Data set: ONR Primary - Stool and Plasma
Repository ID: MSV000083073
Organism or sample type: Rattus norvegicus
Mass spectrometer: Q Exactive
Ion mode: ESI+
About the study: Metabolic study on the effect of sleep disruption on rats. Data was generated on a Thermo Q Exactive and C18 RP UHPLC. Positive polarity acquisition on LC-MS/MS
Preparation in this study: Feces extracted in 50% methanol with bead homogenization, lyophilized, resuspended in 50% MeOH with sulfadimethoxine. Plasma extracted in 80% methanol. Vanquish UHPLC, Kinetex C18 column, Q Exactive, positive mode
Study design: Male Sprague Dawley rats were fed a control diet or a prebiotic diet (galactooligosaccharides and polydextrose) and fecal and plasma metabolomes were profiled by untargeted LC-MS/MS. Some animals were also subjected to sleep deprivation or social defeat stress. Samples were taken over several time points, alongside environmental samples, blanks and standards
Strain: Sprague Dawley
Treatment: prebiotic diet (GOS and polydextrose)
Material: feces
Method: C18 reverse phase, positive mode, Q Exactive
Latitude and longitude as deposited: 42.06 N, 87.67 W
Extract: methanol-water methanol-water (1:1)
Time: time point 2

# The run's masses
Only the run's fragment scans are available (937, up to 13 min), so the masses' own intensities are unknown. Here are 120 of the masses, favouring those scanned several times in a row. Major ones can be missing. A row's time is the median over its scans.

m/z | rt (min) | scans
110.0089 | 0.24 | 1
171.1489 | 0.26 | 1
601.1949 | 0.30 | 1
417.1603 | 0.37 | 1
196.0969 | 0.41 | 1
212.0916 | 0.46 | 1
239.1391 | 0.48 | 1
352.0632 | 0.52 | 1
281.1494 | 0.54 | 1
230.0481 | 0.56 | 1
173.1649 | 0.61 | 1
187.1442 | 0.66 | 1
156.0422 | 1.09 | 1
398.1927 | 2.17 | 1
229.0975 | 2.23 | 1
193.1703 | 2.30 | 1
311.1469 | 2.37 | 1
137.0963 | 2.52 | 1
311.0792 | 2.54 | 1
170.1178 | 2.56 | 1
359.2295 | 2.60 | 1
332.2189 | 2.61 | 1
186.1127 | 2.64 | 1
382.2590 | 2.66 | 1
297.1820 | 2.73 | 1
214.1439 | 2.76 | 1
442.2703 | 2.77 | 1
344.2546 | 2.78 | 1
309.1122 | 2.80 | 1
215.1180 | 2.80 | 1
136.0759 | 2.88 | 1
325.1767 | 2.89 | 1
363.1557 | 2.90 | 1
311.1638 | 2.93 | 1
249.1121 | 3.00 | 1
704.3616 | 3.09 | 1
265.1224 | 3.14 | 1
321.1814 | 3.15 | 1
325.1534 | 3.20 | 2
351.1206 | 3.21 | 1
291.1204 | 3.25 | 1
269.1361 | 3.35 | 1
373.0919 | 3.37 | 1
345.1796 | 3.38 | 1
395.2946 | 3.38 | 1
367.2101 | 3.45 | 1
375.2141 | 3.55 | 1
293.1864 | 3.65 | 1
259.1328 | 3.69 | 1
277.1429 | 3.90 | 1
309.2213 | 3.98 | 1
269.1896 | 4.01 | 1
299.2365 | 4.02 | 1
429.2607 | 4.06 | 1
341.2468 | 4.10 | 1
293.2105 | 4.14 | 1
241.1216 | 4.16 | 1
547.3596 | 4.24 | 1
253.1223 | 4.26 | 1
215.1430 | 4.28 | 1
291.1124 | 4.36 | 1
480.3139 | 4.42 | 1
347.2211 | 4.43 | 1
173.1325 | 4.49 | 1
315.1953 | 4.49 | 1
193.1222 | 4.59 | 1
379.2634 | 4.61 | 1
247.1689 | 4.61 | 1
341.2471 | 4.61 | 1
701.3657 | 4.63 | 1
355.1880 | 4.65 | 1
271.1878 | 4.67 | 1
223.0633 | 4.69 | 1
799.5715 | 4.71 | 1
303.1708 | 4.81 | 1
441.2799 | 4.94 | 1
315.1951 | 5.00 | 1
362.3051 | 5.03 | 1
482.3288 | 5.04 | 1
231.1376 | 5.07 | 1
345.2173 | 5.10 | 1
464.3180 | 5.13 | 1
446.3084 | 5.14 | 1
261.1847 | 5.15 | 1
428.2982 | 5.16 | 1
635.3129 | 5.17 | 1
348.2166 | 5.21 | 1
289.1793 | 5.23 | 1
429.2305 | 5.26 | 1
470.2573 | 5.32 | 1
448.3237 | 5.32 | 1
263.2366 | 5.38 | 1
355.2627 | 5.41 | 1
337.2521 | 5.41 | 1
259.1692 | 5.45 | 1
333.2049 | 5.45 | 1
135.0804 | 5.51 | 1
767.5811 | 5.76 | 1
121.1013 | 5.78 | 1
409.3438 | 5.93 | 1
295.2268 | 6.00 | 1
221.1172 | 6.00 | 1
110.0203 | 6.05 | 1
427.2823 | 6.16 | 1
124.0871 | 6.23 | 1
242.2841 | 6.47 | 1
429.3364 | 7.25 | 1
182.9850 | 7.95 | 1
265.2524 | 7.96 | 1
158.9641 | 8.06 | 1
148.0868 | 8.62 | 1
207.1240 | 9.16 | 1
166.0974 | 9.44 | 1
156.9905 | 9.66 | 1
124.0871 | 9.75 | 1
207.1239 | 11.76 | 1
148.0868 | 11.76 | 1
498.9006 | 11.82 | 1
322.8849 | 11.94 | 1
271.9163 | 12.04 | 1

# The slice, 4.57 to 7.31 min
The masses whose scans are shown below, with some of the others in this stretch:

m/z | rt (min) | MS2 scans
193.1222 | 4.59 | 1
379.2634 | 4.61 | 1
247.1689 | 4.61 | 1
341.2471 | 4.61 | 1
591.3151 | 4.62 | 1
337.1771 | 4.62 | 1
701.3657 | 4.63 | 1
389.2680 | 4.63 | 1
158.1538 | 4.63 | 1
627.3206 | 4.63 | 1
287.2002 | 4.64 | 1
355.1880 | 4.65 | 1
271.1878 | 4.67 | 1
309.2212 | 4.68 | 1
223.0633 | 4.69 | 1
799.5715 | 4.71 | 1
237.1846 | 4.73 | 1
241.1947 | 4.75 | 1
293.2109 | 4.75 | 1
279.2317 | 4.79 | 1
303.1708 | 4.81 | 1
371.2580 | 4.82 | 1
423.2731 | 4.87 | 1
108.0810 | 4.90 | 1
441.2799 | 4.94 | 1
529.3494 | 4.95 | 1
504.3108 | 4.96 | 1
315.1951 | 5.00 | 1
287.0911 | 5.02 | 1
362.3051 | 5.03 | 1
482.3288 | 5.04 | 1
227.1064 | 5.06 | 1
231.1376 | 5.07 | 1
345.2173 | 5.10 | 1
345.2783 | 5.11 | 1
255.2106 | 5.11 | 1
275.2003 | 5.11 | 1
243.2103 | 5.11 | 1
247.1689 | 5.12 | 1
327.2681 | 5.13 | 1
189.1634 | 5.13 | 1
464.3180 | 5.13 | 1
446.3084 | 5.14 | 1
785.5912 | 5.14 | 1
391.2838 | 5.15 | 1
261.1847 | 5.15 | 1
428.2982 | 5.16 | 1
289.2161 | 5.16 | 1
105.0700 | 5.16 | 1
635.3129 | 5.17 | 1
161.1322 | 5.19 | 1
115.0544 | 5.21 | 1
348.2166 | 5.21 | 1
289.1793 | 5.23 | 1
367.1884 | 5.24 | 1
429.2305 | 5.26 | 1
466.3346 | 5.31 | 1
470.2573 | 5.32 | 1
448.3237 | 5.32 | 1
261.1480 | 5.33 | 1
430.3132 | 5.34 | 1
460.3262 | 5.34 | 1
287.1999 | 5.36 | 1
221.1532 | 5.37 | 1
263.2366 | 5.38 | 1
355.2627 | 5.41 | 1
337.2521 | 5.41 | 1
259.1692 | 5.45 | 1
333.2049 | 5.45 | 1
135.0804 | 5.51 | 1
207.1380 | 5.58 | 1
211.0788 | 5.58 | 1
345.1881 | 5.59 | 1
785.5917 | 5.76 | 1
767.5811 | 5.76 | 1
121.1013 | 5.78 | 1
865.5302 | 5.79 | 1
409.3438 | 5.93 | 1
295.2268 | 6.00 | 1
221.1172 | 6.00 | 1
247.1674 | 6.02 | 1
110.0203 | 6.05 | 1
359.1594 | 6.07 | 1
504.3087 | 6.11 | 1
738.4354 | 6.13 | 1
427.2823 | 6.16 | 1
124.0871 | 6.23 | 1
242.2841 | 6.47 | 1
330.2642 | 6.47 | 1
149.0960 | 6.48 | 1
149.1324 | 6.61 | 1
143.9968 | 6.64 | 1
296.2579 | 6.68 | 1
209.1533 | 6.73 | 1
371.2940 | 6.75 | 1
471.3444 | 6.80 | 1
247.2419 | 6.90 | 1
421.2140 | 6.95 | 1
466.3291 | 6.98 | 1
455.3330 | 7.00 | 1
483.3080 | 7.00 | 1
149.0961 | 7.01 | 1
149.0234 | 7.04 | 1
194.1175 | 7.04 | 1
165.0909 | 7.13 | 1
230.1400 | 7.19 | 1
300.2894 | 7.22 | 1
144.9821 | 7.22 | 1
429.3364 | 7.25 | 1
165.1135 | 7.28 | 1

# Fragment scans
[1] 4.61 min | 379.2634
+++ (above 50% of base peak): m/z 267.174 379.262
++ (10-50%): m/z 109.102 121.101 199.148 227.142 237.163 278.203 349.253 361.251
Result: Losses from the precursor: CH2O to 349.253. By mass alone: 121.101 C9H13+, 109.102 C8H13+.

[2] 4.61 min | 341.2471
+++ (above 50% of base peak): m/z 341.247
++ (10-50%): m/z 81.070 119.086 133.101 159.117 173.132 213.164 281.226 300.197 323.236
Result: C23H33O2+; most likely C23H36O4 as [M+H-2H2O]+. No structure assigned.
Assigned peaks: 81.070: C6H9+; 119.086: C9H11+; 133.101: C10H13+; 159.117: C12H15+; 173.132: C13H17+; 213.164: C16H21+; 281.226: C21H29+ (loss of C2H4O2); 323.236: C23H31O+ (loss of H2O); 341.247: C23H33O2+ (precursor)
Ranked candidates for C23H36O4 [M+H-2H2O]+: CC(CC(=O)O)C1CCC2C3C=CC4CC(O)CCC4(C)C3CC(O)C12C 8%; CC(CC(=O)O)C1C=CC2C3C(O)CC4CC(O)CCC4(C)C3CCC12C (in silico) 3%; none of these 89%

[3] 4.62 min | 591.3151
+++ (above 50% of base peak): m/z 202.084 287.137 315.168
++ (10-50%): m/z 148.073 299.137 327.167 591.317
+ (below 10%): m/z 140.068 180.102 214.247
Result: Tentative composition C30H48NaO10+. A better scan would help confirm this.

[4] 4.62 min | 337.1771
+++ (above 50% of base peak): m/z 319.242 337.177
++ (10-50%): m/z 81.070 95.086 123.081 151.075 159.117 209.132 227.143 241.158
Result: C20H26NaO3+; most likely C20H26O3 as [M+Na]+. No structure assigned. A better scan would help confirm this.
Assigned peaks: 81.070: C6H9+; 95.086: C7H11+; 123.081: C8H11O+; 151.075: C9H11O2+; 159.117: C12H15+; 209.132: C16H17+; 227.143: C16H19O+; 337.177: C20H26NaO3+ (precursor)
Ranked candidates for C20H26O3 [M+Na]+: 4-Oxoretinoic acid, CC(C=CC1=C(C)C(=O)CCC1(C)C)=CC=CC(C)=CC(=O)O 29%; CC1CC(=O)CC2=CCC3C4CCC(=O)C4(C)CCC3C21C=O 6%; none of these 65%

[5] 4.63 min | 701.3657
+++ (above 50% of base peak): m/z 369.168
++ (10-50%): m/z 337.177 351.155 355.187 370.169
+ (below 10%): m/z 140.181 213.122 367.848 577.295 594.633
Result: Tentative composition C40H54NaO9+.
Assigned peaks: 337.177: C20H26NaO3+; 369.168: C20H26NaO5+; 577.295: C38H41O5+

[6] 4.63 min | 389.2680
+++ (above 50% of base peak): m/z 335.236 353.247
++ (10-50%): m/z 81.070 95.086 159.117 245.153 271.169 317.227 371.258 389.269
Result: [M+H-H2O]+ of C24H38O5, probably 7-Ketodeoxycholic acid, CC(CCC(=O)O)C1CCC2C3C(=O)CC4CC(O)CCC4(C)C3CC(O)C12C. Likely class: Steroids and steroid derivatives.
Assigned peaks: 81.070: C6H9+; 95.086: C7H11+; 159.117: C12H15+; 245.153: C16H21O2+; 271.169: C18H23O2+; 317.227: C24H29+; 335.236: C24H31O+ (loss of 3 H2O); 353.247: C24H33O2+ (loss of 2 H2O); 371.258: C24H35O3+ (loss of H2O); 389.269: C24H37O4+ (precursor)
Ranked candidates: 7-Ketodeoxycholic acid, CC(CCC(=O)O)C1CCC2C3C(=O)CC4CC(O)CCC4(C)C3CC(O)C12C as [M+H-H2O]+ 74%; 9(11),(5beta)-Cholenic acid-3alpha-ol-12-one, CC(CCC(=O)O)C1CCC2C3CCC4CC(O)CCC4(C)C3=CC(=O)C12C as [M+H]+ 4%; none of these 22%

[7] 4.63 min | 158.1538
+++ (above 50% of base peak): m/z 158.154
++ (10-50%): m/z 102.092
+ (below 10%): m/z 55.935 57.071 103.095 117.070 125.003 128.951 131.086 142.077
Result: C9H20NO+; most likely C9H19NO as [M+H]+. No structure assigned. A better scan would help confirm this.
Assigned peaks: 57.071: C4H9+; 102.092: C5H12NO+ (loss of C4H8); 158.154: C9H20NO+ (precursor)

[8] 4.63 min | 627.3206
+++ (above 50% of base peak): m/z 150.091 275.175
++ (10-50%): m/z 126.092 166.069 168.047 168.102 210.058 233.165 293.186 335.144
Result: C33H47N4O6S+; most likely C33H46N4O6S as [M+H]+. No structure assigned.
Assigned peaks: 126.092: C7H12NO+; 150.091: C9H12NO+; 166.069: C9H12NS+; 168.047: C8H10NOS+; 168.102: C9H14NO2+; 210.058: C10H12NO2S+; 233.165: C14H21N2O+; 275.175: C16H23N2O2+; 293.186: C16H25N2O3+

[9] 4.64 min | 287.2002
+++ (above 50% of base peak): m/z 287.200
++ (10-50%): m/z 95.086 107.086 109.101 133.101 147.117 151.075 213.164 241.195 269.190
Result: Ion formula C19H27O2+; adduct and structure open.
Assigned peaks: 95.086: C7H11+; 107.086: C8H11+; 109.101: C8H13+; 133.101: C10H13+; 147.117: C11H15+; 151.075: C9H11O2+; 213.164: C16H21+ (loss of C3H6O2); 241.195: C18H25+ (loss of CH2O2); 269.190: C19H25O+ (loss of H2O); 287.200: C19H27O2+ (precursor)

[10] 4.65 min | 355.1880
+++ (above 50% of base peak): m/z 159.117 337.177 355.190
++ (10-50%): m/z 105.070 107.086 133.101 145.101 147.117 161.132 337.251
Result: C20H28NaO4+; most likely C20H28O4 as [M+Na]+. No structure assigned.
Assigned peaks: 105.070: C8H9+; 107.086: C8H11+; 133.101: C10H13+; 145.101: C11H13+; 147.117: C11H15+; 159.117: C12H15+; 161.132: C12H17+; 337.177: C20H26NaO3+ (loss of H2O); 355.190: C20H28NaO4+ (precursor)

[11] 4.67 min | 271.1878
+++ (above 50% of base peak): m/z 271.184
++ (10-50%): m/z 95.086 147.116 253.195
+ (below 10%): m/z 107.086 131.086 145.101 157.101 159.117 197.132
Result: Unknown.

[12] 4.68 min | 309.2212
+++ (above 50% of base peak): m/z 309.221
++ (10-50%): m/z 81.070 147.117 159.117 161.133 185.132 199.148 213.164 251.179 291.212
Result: Ion formula C22H29O+; adduct and structure open.
Assigned peaks: 81.070: C6H9+; 147.117: C11H15+; 159.117: C12H15+; 161.133: C12H17+; 185.132: C14H17+; 199.148: C15H19+; 213.164: C16H21+ (loss of C6H8O); 251.179: C19H23+ (loss of C3H6O); 309.221: C22H29O+ (precursor)

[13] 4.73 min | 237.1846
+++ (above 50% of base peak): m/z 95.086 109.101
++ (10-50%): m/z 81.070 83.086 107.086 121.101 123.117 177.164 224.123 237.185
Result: C15H25O2+; most likely C15H24O2 as [M+H]+. No structure assigned.
Assigned peaks: 81.070: C6H9+; 83.086: C6H11+; 95.086: C7H11+; 107.086: C8H11+; 109.101: C8H13+; 121.101: C9H13+; 123.117: C9H15+; 177.164: C13H21+ (loss of C2H4O2); 237.185: C15H25O2+ (precursor)
Ranked candidates for C15H24O2 [M+H]+: farnesoic acid, CC(C)=CCCC(C)=CCCC(C)=CC(=O)O 10%; CC1=C(CC2CC(=O)OC2C)C(C)(C)CCC1 3%; 3,5,6,10-tetramethylundeca-2,4,9-trienoic acid, CC(C)=CCCC(C)C(C)=CC(C)=CC(=O)O 3%; none of these 84%

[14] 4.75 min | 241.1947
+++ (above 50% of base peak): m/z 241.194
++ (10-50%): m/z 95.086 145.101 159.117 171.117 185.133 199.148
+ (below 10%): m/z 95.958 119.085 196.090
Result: Ion formula C18H25+; adduct and structure open.
Assigned peaks: 95.086: C7H11+; 119.085: C9H11+; 145.101: C11H13+ (loss of C7H12); 159.117: C12H15+ (loss of C6H10); 171.117: C13H15+ (loss of C5H10); 185.133: C14H17+ (loss of C4H8); 199.148: C15H19+ (loss of C3H6); 241.194: C18H25+ (precursor)
Ranked candidates for C18H26O [M+H-H2O]+: CC1=CCC2C(C)(CCC3C(C)=CCCC32C)C1=O 26%; CC12CCC3C4CCCC=C4CCC3C1CCC2=O 5%; CC1=CC2=C(CC1)CCC1C(C)(C=O)CCCC21C 4%; Cc1cccc2c1CCC1C2(C)CCC(O)C1(C)C 4%; none of these 61%

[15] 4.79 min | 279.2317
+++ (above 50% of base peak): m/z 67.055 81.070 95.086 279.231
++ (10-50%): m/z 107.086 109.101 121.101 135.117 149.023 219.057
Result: Ion formula C18H31O2+; adduct and structure open.
Assigned peaks: 67.055: C5H7+; 81.070: C6H9+; 95.086: C7H11+; 107.086: C8H11+; 109.101: C8H13+; 121.101: C9H13+; 135.117: C10H15+; 279.231: C18H31O2+ (precursor)

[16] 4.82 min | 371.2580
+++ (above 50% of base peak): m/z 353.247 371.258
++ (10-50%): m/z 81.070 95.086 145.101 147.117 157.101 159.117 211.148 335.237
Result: Ion formula C24H35O3+; adduct and structure open. Likely class: Steroids and steroid derivatives.
Assigned peaks: 81.070: C6H9+; 95.086: C7H11+; 145.101: C11H13+; 147.117: C11H15+; 157.101: C12H13+; 159.117: C12H15+; 211.148: C16H19+; 335.237: C24H31O+ (loss of 2 H2O); 353.247: C24H33O2+ (loss of H2O); 371.258: C24H35O3+ (precursor)

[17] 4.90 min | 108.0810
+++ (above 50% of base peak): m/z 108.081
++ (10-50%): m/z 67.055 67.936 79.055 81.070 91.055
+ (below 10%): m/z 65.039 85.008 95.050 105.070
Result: Ion formula C7H10N+; adduct and structure open.
Assigned peaks: 65.039: C5H5+ (loss of C2H5N); 67.055: C5H7+ (loss of C2H3N); 79.055: C6H7+ (loss of CH3N); 81.070: C6H9+ (loss of HCN); 91.055: C7H7+ (loss of NH3); 108.081: C7H10N+ (precursor)

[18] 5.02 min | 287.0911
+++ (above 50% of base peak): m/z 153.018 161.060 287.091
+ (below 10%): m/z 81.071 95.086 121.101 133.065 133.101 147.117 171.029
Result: Level 3: C16H14O5 | [M+H]+ | isosakuranetin or isomer | COc1ccc(C2CC(=O)c3c(O)cc(O)cc3O2)cc1. Belongs to Flavonoids.
Assigned peaks: 133.065: C9H9O+; 153.018: C7H5O4+; 161.060: C10H9O2+; 171.029: C7H7O5+; 287.091: C16H15O5+ (precursor)

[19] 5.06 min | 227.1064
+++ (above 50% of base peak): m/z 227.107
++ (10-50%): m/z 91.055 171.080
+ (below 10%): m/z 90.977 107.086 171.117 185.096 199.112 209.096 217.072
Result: Ion formula C15H15O2+; adduct and structure open.
Assigned peaks: 91.055: C7H7+; 107.086: C8H11+; 171.080: C12H11O+ (loss of C3H4O); 171.117: C13H15+ (loss of C2O2); 185.096: C13H13O+ (loss of C2H2O); 199.112: C14H15O+ (loss of CO); 209.096: C15H13O+ (loss of H2O); 227.107: C15H15O2+ (precursor)

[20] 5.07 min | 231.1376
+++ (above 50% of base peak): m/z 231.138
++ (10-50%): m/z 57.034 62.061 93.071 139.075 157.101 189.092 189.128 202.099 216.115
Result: Ion formula C15H19O2+; adduct and structure open.
Assigned peaks: 57.034: C3H5O+; 93.071: C7H9+; 139.075: C8H11O2+ (loss of C7H8); 157.101: C12H13+ (loss of C3H6O2); 189.092: C12H13O2+ (loss of C3H6); 189.128: C13H17O+ (loss of C2H2O); 202.099: C13H14O2+•; 216.115: C14H16O2+•; 231.138: C15H19O2+ (precursor)

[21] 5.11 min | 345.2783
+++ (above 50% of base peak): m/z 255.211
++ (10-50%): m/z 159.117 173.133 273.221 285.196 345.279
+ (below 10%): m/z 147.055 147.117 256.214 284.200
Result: Ion formula C23H37O2+; adduct and structure open. Likely class: Steroids and steroid derivatives.
Assigned peaks: 147.117: C11H15+; 159.117: C12H15+; 173.133: C13H17+; 255.211: C19H27+ (loss of C4H10O2); 273.221: C19H29O+ (loss of C4H8O); 345.279: C23H37O2+ (precursor)
Ranked candidates for C23H36O2 [M+H]+: CC(=O)C(C)C1CCC2C3CC=C4CC(O)CCC4(C)C3CCC12C 19%; none of these 81%

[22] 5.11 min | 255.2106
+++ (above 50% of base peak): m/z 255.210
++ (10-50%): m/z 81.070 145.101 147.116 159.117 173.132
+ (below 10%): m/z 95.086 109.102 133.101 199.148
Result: Ion formula C19H27+; adduct and structure open. Likely class: Steroids and steroid derivatives.
Assigned peaks: 81.070: C6H9+; 95.086: C7H11+; 109.102: C8H13+; 133.101: C10H13+; 145.101: C11H13+; 147.116: C11H15+; 159.117: C12H15+ (loss of C7H12); 173.132: C13H17+ (loss of C6H10); 199.148: C15H19+ (loss of C4H8); 255.210: C19H27+ (precursor)

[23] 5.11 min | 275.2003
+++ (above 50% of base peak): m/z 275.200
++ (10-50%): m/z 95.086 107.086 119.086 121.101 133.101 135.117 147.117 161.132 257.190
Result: Precursor ion composition C18H27O2+; no structure assigned.
Assigned peaks: 95.086: C7H11+; 107.086: C8H11+; 119.086: C9H11+; 121.101: C9H13+; 133.101: C10H13+; 135.117: C10H15+; 147.117: C11H15+; 161.132: C12H17+; 257.190: C18H25O+ (loss of H2O); 275.200: C18H27O2+ (precursor)

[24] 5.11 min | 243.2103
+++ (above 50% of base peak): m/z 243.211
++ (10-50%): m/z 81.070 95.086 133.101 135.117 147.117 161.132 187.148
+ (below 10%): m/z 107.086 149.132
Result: Ion formula C18H27+; adduct and structure open.
Assigned peaks: 81.070: C6H9+; 95.086: C7H11+; 107.086: C8H11+; 133.101: C10H13+; 135.117: C10H15+; 147.117: C11H15+ (loss of C7H12); 149.132: C11H17+ (loss of C7H10); 161.132: C12H17+ (loss of C6H10); 187.148: C14H19+ (loss of C4H8); 243.211: C18H27+ (precursor)

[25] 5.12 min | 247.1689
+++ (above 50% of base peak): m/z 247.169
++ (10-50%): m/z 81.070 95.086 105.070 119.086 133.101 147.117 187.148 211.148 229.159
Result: Ion formula C16H23O2+; adduct and structure open.
Assigned peaks: 81.070: C6H9+; 95.086: C7H11+; 105.070: C8H9+; 119.086: C9H11+; 133.101: C10H13+; 147.117: C11H15+; 187.148: C14H19+ (loss of C2H4O2); 211.148: C16H19+ (loss of 2 H2O); 229.159: C16H21O+ (loss of H2O); 247.169: C16H23O2+ (precursor)

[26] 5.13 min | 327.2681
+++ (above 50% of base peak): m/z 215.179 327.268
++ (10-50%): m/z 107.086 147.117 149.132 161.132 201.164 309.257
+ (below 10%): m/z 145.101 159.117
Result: Ion formula C23H35O+; adduct and structure open. Likely class: Steroids and steroid derivatives.
Assigned peaks: 107.086: C8H11+; 145.101: C11H13+; 147.117: C11H15+; 149.132: C11H17+; 159.117: C12H15+; 161.132: C12H17+; 201.164: C15H21+; 215.179: C16H23+; 309.257: C23H33+ (loss of H2O); 327.268: C23H35O+ (precursor)

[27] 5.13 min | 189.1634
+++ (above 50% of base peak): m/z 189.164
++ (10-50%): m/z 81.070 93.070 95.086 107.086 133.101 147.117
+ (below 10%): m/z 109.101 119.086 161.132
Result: Ion formula C14H21+; adduct and structure open.
Assigned peaks: 81.070: C6H9+; 93.070: C7H9+ (loss of C7H12); 95.086: C7H11+ (loss of C7H10); 107.086: C8H11+ (loss of C6H10); 109.101: C8H13+ (loss of C6H8); 119.086: C9H11+ (loss of C5H10); 133.101: C10H13+ (loss of C4H8); 147.117: C11H15+ (loss of C3H6); 161.132: C12H17+ (loss of C2H4); 189.164: C14H21+ (precursor)

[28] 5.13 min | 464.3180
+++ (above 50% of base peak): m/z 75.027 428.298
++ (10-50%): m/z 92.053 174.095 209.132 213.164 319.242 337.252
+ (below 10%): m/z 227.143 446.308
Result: Tentatively CSCCNC(=O)CCC(C)C1CCC2C3C(O)CC4CC(O)CCC4(C)C3CC(O)C12C (C27H47NO4S, [M+H-H2O]+).
Assigned peaks: 75.027: C3H7S+; 92.053: C3H10NS+; 174.095: C8H16NOS+; 209.132: C16H17+; 213.164: C16H21+; 227.143: C16H19O+; 319.242: C24H31+; 337.252: C24H33O+; 428.298: C27H42NOS+ (loss of 2 H2O); 446.308: C27H44NO2S+ (loss of H2O)
Ranked candidates for C27H47NO4S [M+H-H2O]+: CSCCNC(=O)CCC(C)C1CCC2C3C(O)CC4CC(O)CCC4(C)C3CC(O)C12C 58%; CSCCNC(=O)CCC(C)C1CCC2C3C(O)C(O)C4CC(O)CCC4(C)C3CCC12C 9%; none of these 33%

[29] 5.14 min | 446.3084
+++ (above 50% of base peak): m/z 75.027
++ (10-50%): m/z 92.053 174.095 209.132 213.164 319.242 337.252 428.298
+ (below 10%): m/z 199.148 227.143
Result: Comes out with scan 28, and together they fit one molecule, C27H47NO4S, as [M+H-H2O]+ there and [M+H-2H2O]+ here. So this ion is probably C27H44NO2S+.
Assigned peaks: 75.027: C3H7S+; 92.053: C3H10NS+; 174.095: C8H16NOS+; 199.148: C15H19+; 209.132: C16H17+; 213.164: C16H21+; 227.143: C16H19O+; 319.242: C24H31+; 337.252: C24H33O+; 428.298: C27H42NOS+ (loss of H2O)
Ranked candidates: CSCCNC(=O)CCC(C)C1CCC2C3C(O)C(O)C4CC(O)CCC4(C)C3CCC12C as [M+H-2H2O]+ 17%; CSCCNC(=O)CCC(C)C1CCC2C3C(O)CC4CC(=O)CCC4(C)C3CCC12C as [M+H-H2O]+ (in silico) 6%; none of these 77%

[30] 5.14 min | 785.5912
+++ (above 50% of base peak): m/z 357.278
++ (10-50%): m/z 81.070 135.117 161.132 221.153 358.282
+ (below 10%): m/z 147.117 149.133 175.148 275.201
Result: Ion formula C48H81O8+; adduct and structure open. Likely class: Steroids and steroid derivatives.
Assigned peaks: 81.070: C6H9+; 135.117: C10H15+; 147.117: C11H15+; 149.133: C11H17+; 161.132: C12H17+; 175.148: C13H19+; 221.153: C14H21O2+; 275.201: C18H27O2+; 357.278: C24H37O2+

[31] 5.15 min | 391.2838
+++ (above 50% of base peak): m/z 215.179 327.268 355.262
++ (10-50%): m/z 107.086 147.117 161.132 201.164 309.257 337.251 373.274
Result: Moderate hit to 12-Ketolithocholic acid, CC(CCC(=O)O)C1CCC2C3CCC4CC(O)CCC4(C)C3CC(=O)C12C; C24H38O4 as [M+H]+. The formula is firmer than the structure.
Assigned peaks: 107.086: C8H11+; 147.117: C11H15+; 161.132: C12H17+; 201.164: C15H21+; 215.179: C16H23+; 327.268: C23H35O+ (loss of CH2O2 + H2O); 355.262: C24H35O2+ (loss of 2 H2O); 373.274: C24H37O3+ (loss of H2O)

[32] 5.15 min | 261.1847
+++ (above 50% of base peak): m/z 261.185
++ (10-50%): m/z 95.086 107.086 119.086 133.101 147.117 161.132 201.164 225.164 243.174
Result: Ion formula C17H25O2+; adduct and structure open.
Assigned peaks: 95.086: C7H11+; 107.086: C8H11+; 119.086: C9H11+; 133.101: C10H13+; 147.117: C11H15+; 161.132: C12H17+; 201.164: C15H21+ (loss of C2H4O2); 225.164: C17H21+ (loss of 2 H2O); 243.174: C17H23O+ (loss of H2O); 261.185: C17H25O2+ (precursor)

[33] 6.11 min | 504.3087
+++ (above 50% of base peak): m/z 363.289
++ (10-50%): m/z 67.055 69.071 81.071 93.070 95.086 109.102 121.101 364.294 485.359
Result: [M+H]+ of LPE 20:3, C25H46NO7P (rule-based lipid annotation).
Assigned peaks: 67.055: C5H7+; 69.071: C5H9+; 81.071: C6H9+; 93.070: C7H9+; 95.086: C7H11+; 109.102: C8H13+; 121.101: C9H13+; 363.289: C23H39O3+

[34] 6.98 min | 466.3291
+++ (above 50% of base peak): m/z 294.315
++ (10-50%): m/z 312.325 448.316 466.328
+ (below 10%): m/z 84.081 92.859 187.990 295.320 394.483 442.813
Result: C23H49NO6P+; most likely C23H48NO6P as [M+H]+. No structure assigned. Likely class: Glycerophospholipids. A better scan would help confirm this.
Assigned peaks: 84.081: C5H10N+; 294.315: C20H40N+; 466.328: C23H49NO6P+ (precursor)

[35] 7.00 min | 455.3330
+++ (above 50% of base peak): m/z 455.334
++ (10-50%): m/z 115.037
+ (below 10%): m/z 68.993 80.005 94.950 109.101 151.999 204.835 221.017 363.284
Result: Ion formula C24H48NaO6+; adduct and structure open. A better scan would help confirm this.
Assigned peaks: 109.101: C8H13+; 115.037: C3H8NaO3+; 455.334: C24H48NaO6+ (precursor)

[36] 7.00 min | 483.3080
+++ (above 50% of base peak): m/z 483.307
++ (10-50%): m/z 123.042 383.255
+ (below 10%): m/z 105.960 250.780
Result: Tentative composition C28H44NaO5+. Another ion of the same compound would help confirm this.
Assigned peaks: 123.042: C5H8NaO2+; 383.255: C23H36NaO3+; 483.307: C28H44NaO5+ (precursor)

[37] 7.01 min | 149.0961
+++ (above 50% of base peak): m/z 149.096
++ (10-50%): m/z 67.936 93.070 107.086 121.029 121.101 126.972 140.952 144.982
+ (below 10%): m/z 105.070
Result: Ion formula C10H13O+; adduct and structure open.

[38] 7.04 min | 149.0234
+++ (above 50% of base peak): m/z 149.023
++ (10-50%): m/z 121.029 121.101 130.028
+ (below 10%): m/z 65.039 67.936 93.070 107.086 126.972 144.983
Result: Tentative composition C8H5O3+.

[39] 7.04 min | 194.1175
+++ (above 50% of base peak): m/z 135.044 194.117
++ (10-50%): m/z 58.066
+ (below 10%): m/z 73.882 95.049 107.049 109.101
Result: Tentatively (4-carboxyphenyl)methyl-trimethylazanium, C[N+](C)(C)Cc1ccc(C(=O)O)cc1 (C11H16NO2, [M]+).
Assigned peaks: 58.066: C3H8N+; 95.049: C6H7O+ (loss of C5H9NO); 107.049: C7H7O+ (loss of C4H9NO); 135.044: C8H7O2+ (loss of C3H9N); 194.117: C11H16NO2+ (precursor)
Ranked candidates for C11H16NO2 [M]+: (4-carboxyphenyl)methyl-trimethylazanium, C[N+](C)(C)Cc1ccc(C(=O)O)cc1 58%; (3-carboxyphenyl)methyl-trimethylazanium, C[N+](C)(C)Cc1cccc(C(=O)O)c1 6%; none of these 36%

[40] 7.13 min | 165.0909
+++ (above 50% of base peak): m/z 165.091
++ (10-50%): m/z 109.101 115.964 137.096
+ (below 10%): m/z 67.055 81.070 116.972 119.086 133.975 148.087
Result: C10H13O2+; most likely C10H12O2 as [M+H]+. No structure assigned.
Assigned peaks: 67.055: C5H7+ (loss of C5H6O2); 81.070: C6H9+ (loss of C4H4O2); 109.101: C8H13+ (loss of C2O2); 119.086: C9H11+ (loss of CH2O2); 137.096: C9H13O+ (loss of CO); 165.091: C10H13O2+ (precursor)
Ranked candidates for C10H12O2 [M+H]+: CC1=C2CCC(C)C=C2OC1=O 16%; 2,4,6-trimethylbenzoic acid, Cc1cc(C)c(C(=O)O)c(C)c1 8%; 3,5,5-trimethyl-4H-cyclopenta[b]furan-2-one, CC1=C2CC(C)(C)C=C2OC1=O 4%; 3,7-dimethyl-5,6-dihydro-4H-1-benzofuran-2-one, CC1=C2OC(=O)C(C)=C2CCC1 3%; none of these 69%

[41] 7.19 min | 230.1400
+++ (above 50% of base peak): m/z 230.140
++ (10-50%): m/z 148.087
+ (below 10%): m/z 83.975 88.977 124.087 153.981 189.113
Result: Ion formula C12H16N5+; adduct and structure open. A better scan would help confirm this.
Assigned peaks: 124.087: C6H10N3+; 148.087: C8H10N3+ (loss of C4H6N2); 230.140: C12H16N5+ (precursor)

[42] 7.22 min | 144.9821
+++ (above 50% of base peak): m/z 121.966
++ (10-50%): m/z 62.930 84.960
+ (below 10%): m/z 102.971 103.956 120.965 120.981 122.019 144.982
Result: Reads as iron adduct ion (FeC3H7NO2+).

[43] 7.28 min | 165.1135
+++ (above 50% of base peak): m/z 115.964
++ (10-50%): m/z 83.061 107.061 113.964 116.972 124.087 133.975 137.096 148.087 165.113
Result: Tentative composition C8H13N4+.

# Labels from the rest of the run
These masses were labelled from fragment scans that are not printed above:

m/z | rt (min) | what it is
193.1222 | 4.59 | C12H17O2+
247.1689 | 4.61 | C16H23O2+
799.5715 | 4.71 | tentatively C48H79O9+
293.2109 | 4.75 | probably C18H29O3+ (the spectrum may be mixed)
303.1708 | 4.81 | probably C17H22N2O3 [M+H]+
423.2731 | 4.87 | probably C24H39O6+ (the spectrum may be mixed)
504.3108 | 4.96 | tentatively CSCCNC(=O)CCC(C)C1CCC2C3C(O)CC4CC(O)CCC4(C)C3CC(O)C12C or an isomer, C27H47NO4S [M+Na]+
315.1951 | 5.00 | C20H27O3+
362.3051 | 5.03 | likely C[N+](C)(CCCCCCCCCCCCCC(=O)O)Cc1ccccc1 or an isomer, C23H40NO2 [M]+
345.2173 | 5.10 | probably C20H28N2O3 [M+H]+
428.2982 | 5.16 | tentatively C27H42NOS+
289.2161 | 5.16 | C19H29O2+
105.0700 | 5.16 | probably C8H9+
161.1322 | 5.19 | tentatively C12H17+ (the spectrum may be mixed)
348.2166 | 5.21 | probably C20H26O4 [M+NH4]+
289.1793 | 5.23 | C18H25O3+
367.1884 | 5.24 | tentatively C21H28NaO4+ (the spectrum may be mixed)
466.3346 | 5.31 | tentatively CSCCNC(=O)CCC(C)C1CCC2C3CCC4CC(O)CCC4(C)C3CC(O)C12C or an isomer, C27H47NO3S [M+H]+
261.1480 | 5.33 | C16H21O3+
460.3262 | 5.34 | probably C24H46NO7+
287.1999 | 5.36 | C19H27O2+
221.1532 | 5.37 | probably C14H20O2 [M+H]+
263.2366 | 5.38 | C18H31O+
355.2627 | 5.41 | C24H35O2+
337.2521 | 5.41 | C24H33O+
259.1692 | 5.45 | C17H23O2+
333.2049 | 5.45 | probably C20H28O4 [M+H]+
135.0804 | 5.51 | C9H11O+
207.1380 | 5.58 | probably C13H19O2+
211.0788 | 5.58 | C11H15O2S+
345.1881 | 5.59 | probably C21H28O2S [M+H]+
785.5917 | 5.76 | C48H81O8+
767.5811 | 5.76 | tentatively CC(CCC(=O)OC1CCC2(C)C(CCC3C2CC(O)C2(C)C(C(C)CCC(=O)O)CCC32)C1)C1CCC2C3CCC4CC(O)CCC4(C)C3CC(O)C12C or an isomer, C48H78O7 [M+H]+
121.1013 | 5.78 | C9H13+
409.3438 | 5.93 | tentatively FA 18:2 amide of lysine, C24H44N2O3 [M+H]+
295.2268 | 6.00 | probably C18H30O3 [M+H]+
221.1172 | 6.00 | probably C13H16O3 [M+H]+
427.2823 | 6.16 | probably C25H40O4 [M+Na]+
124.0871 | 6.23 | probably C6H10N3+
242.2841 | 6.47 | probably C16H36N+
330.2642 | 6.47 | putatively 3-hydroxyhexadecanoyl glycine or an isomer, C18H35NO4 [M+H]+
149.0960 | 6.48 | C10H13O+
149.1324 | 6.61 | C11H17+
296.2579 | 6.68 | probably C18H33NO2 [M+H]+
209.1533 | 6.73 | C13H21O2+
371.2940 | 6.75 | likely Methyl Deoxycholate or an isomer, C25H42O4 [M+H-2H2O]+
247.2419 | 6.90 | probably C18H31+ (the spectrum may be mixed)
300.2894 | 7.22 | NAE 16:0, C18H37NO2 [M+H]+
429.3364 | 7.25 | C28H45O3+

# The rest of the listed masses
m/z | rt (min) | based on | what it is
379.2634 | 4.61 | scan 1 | unassigned
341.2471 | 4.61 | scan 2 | probably C23H36O4 [M+H-2H2O]+
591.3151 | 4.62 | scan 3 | tentatively C30H48NaO10+
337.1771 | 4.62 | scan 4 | probably C20H26O3 [M+Na]+
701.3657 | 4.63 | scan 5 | tentatively C40H54NaO9+
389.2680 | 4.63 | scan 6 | likely 7-Ketodeoxycholic acid, C24H38O5 [M+H-H2O]+
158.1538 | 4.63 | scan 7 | probably C9H19NO [M+H]+
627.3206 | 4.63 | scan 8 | probably C33H46N4O6S [M+H]+
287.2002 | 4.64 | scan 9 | C19H27O2+
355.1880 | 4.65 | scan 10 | probably C20H28O4 [M+Na]+
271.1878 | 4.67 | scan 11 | unassigned
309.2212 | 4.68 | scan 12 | C22H29O+
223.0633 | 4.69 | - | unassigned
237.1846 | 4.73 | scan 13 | probably C15H24O2 [M+H]+
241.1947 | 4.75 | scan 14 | C18H25+
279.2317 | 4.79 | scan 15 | C18H31O2+
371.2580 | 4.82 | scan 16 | C24H35O3+
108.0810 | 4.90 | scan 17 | C7H10N+
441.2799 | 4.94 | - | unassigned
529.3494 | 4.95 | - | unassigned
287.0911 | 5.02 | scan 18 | tentatively isosakuranetin or an isomer, C16H14O5 [M+H]+
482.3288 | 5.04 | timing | probably [M+H]+ of the molecule that gives 504.3108 (C27H47NO4S)
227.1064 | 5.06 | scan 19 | C15H15O2+
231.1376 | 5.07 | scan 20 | C15H19O2+
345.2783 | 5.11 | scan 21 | C23H37O2+
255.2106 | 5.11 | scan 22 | C19H27+
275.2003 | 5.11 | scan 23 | C18H27O2+
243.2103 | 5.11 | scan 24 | C18H27+
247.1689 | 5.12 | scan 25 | C16H23O2+
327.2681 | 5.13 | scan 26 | C23H35O+
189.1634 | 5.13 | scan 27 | C14H21+
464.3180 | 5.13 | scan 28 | tentatively CSCCNC(=O)CCC(C)C1CCC2C3C(O)CC4CC(O)CCC4(C)C3CC(O)C12C, C27H47NO4S [M+H-H2O]+
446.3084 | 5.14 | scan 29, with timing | probably [M+H-2H2O]+ of the molecule that gives 464.3180 (C27H47NO4S)
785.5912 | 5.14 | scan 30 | C48H81O8+
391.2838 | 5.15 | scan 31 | tentatively 12-Ketolithocholic acid or an isomer, C24H38O4 [M+H]+
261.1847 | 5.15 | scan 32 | C17H25O2+
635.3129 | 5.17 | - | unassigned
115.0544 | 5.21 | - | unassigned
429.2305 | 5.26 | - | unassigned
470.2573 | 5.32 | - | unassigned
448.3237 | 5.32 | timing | probably [M+H-H2O]+ of the molecule that gives 466.3346 (C27H47NO3S)
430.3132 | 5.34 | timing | probably [M+H-2H2O]+ of the molecule that gives 466.3346 (C27H47NO3S)
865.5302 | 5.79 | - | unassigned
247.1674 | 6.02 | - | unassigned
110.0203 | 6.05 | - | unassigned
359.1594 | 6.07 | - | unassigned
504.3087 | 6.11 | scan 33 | LPE 20:3, C25H46NO7P [M+H]+
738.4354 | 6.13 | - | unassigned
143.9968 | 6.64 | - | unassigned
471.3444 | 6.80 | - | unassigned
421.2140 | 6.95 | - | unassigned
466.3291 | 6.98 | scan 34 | probably C23H48NO6P [M+H]+
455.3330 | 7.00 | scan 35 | probably C24H48NaO6+
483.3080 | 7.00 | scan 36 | tentatively C28H44NaO5+
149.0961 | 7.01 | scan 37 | probably C10H13O+
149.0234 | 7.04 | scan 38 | tentatively C8H5O3+
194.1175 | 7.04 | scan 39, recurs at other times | tentatively (4-carboxyphenyl)methyl-trimethylazanium, C11H16NO2 [M]+, usually a lab contaminant (perhaps background, or a peak's tail)
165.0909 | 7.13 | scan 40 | probably C10H12O2 [M+H]+
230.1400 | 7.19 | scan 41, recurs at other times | probably C12H16N5+ (perhaps background, or a peak's tail)
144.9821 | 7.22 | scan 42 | probably an iron adduct ion
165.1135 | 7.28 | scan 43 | tentatively C8H13N4+

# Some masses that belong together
- At 4.96 min, 2 masses probably come from one molecule, tentatively CSCCNC(=O)CCC(C)C1CCC2C3C(O)CC4CC(O)CCC4(C)C3CC(O)C12C or an isomer (C27H47NO4S): 504.3108 [M+Na]+ and 482.3288 [M+H]+.
- At 5.13 min, 2 masses probably come from one molecule, tentatively CSCCNC(=O)CCC(C)C1CCC2C3C(O)CC4CC(O)CCC4(C)C3CC(O)C12C (C27H47NO4S): 464.3180 [M+H-H2O]+ and 446.3084 [M+H-2H2O]+.
- At 5.31 min, 3 masses probably come from one molecule, tentatively CSCCNC(=O)CCC(C)C1CCC2C3CCC4CC(O)CCC4(C)C3CC(O)C12C or an isomer (C27H47NO3S): 466.3346 [M+H]+, 448.3237 [M+H-H2O]+ and 430.3132 [M+H-2H2O]+.